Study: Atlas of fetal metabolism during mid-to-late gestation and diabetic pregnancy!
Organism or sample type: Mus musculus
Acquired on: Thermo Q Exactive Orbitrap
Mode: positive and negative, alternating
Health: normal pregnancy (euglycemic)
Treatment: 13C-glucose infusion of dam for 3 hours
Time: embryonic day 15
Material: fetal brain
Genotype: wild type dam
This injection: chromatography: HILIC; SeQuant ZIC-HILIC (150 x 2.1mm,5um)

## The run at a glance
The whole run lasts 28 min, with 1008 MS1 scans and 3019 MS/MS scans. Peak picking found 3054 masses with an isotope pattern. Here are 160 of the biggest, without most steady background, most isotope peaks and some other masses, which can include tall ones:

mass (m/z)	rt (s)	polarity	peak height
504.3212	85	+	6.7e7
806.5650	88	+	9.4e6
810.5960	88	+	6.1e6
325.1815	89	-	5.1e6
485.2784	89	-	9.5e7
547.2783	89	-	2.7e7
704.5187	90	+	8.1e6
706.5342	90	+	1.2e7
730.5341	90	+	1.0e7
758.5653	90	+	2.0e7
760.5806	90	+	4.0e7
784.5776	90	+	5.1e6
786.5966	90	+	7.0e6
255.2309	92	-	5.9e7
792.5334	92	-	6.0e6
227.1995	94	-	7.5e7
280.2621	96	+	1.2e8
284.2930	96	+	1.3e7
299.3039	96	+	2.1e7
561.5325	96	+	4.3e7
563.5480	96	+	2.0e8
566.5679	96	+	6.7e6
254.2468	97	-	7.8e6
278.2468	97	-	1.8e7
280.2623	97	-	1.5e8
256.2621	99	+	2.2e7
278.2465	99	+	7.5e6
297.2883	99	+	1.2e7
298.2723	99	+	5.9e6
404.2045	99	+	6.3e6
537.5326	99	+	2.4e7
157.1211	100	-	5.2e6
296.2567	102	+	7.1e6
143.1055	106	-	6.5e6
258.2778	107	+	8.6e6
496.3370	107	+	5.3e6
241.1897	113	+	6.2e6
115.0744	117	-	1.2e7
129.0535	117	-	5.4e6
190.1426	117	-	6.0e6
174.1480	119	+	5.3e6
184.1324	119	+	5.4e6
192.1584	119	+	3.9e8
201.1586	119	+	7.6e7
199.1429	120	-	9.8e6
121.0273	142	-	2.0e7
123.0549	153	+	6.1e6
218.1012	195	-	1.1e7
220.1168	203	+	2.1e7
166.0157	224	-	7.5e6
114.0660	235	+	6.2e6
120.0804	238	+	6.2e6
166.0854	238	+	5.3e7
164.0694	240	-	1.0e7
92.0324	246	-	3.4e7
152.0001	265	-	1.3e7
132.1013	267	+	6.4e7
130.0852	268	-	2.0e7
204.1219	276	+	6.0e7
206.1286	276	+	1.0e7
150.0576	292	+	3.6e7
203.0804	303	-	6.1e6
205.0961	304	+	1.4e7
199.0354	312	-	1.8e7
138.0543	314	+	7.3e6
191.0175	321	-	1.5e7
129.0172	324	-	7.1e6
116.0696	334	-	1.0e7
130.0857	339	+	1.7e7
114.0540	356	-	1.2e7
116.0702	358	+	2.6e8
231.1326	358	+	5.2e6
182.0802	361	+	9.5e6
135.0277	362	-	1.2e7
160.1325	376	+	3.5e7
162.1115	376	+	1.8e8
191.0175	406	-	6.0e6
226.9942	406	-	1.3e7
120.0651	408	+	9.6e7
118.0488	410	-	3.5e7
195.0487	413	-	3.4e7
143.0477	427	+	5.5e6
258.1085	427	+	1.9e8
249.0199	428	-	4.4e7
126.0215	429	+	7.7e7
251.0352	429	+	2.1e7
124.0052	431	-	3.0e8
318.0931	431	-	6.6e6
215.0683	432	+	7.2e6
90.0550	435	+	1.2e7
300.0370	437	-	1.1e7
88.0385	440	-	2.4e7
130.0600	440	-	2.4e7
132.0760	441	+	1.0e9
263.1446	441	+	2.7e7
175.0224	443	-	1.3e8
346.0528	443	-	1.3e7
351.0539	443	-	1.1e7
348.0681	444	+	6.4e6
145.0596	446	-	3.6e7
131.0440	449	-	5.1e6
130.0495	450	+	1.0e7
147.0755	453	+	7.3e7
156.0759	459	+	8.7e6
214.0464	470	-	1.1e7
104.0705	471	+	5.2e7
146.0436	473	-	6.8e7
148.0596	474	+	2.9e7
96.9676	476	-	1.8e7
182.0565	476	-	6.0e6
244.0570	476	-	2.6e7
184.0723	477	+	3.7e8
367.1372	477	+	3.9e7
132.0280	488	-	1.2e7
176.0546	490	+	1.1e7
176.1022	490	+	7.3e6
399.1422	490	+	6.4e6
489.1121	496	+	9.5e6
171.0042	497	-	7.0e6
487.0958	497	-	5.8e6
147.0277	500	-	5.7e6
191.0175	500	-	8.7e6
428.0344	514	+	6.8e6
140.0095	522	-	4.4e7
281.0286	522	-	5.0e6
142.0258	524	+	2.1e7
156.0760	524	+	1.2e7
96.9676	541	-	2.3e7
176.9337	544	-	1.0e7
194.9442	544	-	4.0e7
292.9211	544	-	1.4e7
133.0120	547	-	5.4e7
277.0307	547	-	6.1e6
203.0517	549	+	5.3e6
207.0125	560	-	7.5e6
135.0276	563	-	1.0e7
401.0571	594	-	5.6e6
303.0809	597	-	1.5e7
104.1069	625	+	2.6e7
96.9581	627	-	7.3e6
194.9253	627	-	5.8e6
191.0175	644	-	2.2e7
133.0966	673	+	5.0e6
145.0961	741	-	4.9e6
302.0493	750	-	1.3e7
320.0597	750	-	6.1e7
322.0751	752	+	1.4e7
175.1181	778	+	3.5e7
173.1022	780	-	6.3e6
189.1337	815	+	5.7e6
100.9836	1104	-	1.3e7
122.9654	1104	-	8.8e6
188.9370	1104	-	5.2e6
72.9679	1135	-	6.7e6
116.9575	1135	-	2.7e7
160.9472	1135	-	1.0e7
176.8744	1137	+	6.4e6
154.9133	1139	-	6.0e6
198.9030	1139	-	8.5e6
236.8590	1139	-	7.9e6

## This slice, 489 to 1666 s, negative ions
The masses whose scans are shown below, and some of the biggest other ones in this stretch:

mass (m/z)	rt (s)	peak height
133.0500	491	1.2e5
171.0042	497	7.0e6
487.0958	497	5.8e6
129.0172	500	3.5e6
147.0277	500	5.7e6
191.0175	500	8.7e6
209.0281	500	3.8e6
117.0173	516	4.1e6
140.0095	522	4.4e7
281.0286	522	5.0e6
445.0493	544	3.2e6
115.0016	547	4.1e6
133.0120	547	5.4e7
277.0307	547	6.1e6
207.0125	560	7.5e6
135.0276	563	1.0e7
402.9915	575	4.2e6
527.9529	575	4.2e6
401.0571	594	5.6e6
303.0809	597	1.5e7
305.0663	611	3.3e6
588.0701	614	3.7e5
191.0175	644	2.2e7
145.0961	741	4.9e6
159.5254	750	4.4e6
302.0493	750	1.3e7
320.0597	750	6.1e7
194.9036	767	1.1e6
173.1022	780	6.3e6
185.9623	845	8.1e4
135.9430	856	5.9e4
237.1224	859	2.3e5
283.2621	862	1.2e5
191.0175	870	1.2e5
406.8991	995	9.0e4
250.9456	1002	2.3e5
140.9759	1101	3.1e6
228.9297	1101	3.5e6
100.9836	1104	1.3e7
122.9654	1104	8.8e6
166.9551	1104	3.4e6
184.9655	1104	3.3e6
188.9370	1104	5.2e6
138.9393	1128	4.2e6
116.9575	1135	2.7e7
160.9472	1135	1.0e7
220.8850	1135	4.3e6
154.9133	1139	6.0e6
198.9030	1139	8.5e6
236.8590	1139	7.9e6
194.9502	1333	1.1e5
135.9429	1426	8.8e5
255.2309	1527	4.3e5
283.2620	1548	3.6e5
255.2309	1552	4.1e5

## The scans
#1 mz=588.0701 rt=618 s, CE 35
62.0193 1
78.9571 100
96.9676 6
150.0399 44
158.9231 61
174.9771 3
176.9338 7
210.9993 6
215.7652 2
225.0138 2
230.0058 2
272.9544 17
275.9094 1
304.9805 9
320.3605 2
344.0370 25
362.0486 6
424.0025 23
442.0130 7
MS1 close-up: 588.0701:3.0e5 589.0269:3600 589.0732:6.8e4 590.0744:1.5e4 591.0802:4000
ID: Tentatively GDP-L-fucose, CC1OC(OP(=O)(O)OP(=O)(O)OCC2OC(n3cnc4c(=O)[nH]c(N)nc43)C(O)C2O)C(O)C(O)C1O or a related isomer (C16H25N5O15P2, [M-H]-). Much of the strong signal is not assigned to this ion.

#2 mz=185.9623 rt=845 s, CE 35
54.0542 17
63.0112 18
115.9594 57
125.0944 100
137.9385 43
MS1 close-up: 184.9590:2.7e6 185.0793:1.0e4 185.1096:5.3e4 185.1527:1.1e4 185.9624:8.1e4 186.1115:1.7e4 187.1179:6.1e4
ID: Likely inorganic or metal-containing ion. This scan alone may not settle the call.

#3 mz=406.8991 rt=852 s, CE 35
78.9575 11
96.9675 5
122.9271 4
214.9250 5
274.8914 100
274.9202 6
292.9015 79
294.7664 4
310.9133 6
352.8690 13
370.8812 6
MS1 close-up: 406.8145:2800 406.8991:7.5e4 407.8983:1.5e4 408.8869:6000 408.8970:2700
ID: Likely inorganic or metal-containing ion.

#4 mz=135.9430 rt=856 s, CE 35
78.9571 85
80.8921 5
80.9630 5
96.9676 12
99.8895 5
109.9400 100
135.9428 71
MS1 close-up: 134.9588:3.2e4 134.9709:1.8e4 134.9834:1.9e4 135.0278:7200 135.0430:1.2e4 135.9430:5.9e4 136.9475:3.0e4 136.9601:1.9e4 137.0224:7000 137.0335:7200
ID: Likely inorganic or metal-containing ion.

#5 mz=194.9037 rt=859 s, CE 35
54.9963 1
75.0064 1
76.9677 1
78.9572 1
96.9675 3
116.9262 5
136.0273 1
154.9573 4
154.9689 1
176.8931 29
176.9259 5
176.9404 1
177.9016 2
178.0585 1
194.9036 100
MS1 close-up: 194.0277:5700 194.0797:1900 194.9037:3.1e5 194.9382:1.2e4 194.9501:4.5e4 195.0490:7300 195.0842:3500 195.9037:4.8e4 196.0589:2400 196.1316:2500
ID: Likely inorganic or metal-containing ion.

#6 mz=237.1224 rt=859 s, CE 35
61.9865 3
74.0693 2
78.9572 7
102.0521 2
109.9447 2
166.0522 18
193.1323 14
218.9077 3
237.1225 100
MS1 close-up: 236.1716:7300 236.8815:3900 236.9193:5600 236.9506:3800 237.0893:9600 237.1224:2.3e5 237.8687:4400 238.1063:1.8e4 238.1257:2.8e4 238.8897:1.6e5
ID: Best ion formula, uncertain: C12H17N2O3-. This scan alone may not settle the call.

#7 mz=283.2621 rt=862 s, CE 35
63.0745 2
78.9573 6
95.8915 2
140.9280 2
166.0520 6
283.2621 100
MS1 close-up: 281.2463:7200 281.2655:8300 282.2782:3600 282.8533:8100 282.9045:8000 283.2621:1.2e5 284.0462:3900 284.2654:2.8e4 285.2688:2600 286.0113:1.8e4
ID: Best ion formula, uncertain: C18H35O2-.

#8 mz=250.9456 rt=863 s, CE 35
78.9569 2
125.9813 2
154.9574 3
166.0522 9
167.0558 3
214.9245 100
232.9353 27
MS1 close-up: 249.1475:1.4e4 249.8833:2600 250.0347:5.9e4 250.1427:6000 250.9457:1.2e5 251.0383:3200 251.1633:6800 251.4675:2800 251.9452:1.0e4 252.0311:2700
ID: Likely inorganic or metal-containing ion.

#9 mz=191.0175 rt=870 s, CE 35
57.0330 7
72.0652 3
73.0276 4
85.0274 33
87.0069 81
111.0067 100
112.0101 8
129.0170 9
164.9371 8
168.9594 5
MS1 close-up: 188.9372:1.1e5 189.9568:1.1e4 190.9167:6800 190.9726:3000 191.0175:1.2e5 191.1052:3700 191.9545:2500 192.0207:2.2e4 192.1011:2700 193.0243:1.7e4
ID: Best ion formula, uncertain: C6H7O7-. This spectrum alone may not be enough to confirm it. Much of the strong signal is not assigned to this ion.

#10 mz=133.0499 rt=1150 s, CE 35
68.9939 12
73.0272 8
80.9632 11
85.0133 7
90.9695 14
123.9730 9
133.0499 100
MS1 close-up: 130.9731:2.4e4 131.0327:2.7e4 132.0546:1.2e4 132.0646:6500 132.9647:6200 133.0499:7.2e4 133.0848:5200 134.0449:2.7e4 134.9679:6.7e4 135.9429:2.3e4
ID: Ion formula C5H9O4-; adduct and structure open. This scan alone may not settle the call.

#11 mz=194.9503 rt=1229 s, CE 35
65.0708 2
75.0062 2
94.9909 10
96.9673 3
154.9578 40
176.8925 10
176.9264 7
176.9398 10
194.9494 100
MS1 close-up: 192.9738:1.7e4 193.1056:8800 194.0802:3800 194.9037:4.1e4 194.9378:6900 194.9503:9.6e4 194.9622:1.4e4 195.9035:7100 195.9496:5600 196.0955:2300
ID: Likely inorganic or metal-containing ion.

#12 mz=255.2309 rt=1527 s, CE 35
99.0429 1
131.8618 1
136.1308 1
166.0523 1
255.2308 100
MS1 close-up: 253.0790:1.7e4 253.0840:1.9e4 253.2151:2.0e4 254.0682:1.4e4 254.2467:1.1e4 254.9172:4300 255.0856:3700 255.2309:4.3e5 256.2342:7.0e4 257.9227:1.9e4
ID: Ion formula C16H31O2-; adduct and structure open. This scan alone may not settle the call.

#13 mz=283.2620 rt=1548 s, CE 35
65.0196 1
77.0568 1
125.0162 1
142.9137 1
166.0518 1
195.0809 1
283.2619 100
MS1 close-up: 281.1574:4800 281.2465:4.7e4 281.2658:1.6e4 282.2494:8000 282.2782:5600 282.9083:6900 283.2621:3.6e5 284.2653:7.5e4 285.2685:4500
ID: Best ion formula, uncertain: C18H35O2-. This scan alone may not settle the call.

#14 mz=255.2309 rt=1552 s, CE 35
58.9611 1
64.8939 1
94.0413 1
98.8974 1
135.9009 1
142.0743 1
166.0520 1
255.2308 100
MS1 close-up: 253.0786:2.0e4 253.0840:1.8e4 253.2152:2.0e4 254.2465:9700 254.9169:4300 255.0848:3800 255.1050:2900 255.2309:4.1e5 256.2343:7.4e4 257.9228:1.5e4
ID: Ion formula C16H31O2-; adduct and structure open. This scan alone may not settle the call.

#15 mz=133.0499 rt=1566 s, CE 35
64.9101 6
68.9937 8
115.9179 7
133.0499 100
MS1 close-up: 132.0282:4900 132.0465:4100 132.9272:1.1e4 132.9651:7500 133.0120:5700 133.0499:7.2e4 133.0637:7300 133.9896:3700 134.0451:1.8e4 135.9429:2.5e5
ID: Ion formula C5H9O4-; adduct and structure open.

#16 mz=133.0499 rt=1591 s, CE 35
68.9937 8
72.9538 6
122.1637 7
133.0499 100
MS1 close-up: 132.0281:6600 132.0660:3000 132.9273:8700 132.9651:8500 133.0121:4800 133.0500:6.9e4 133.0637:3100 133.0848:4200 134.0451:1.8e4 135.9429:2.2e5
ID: Ion formula C5H9O4-; adduct and structure open.

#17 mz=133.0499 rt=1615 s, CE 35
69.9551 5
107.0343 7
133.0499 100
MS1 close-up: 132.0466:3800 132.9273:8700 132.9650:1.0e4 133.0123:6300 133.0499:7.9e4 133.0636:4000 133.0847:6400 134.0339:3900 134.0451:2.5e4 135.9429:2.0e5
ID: Best ion formula, uncertain: C5H9O4-. This scan alone may not settle the call.
Peak assignments:
  107.0343 = C3H7O4- loss of C2H2
  133.0499 = C5H9O4- (precursor)

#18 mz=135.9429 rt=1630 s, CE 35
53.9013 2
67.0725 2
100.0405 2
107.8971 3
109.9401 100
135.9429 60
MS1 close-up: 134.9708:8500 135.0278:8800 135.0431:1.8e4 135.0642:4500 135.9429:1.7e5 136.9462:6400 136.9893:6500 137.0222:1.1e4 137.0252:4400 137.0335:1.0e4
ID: Likely inorganic or metal-containing ion.

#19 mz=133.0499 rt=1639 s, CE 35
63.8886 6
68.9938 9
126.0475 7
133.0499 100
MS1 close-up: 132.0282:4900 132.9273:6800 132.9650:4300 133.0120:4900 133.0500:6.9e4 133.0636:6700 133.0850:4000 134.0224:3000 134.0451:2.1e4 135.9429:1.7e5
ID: Best ion formula, uncertain: C5H9O4-.

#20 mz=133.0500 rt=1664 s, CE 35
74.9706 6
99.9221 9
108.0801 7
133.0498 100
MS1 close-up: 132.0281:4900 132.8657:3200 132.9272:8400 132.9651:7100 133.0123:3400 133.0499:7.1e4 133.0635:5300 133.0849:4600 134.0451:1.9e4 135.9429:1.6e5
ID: Ion formula C5H9O4-; adduct and structure open.

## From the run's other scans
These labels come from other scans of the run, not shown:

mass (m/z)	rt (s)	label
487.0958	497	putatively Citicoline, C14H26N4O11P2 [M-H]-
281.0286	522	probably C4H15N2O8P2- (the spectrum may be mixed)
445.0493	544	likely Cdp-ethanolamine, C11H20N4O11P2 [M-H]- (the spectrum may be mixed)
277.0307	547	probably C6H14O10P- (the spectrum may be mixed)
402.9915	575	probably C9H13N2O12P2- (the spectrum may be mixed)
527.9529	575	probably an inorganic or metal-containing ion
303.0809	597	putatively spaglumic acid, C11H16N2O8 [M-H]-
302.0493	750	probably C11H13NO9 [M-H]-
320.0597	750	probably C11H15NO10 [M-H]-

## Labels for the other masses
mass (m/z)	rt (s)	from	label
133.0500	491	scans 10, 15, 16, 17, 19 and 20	probably C5H9O4-
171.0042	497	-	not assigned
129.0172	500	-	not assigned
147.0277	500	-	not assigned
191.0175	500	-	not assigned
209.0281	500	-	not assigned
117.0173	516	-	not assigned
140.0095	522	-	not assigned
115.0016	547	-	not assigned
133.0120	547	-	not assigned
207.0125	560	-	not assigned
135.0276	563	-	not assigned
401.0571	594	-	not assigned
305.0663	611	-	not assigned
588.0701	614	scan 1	tentatively GDP-L-fucose or an isomer, C16H25N5O15P2 [M-H]- (the spectrum may be mixed)
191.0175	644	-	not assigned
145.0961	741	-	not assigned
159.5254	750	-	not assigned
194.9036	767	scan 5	probably an inorganic or metal-containing ion
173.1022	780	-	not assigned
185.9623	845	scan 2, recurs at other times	probably an inorganic or metal-containing ion (perhaps background, or a peak's tail)
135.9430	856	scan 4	probably an inorganic or metal-containing ion
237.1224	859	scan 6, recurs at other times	tentatively C12H17N2O3- (perhaps background, or a peak's tail)
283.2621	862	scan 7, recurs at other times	tentatively C18H35O2- (perhaps background, or a peak's tail)
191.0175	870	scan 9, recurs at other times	tentatively C6H7O7- (the spectrum may be mixed) (perhaps background, or a peak's tail)
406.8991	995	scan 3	probably an inorganic or metal-containing ion
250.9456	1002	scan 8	probably an inorganic or metal-containing ion
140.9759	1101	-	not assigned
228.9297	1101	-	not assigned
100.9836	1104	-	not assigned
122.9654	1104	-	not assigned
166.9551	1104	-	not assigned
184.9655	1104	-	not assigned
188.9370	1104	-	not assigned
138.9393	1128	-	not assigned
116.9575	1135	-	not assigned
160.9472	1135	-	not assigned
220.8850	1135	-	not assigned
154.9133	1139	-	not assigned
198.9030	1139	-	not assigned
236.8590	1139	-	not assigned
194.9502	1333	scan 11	probably an inorganic or metal-containing ion
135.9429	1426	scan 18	probably an inorganic or metal-containing ion
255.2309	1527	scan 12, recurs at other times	probably C16H31O2- (perhaps background, or a peak's tail)
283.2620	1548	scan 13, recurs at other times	tentatively C18H35O2- (perhaps background, or a peak's tail)
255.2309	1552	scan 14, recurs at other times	probably C16H31O2- (perhaps background, or a peak's tail)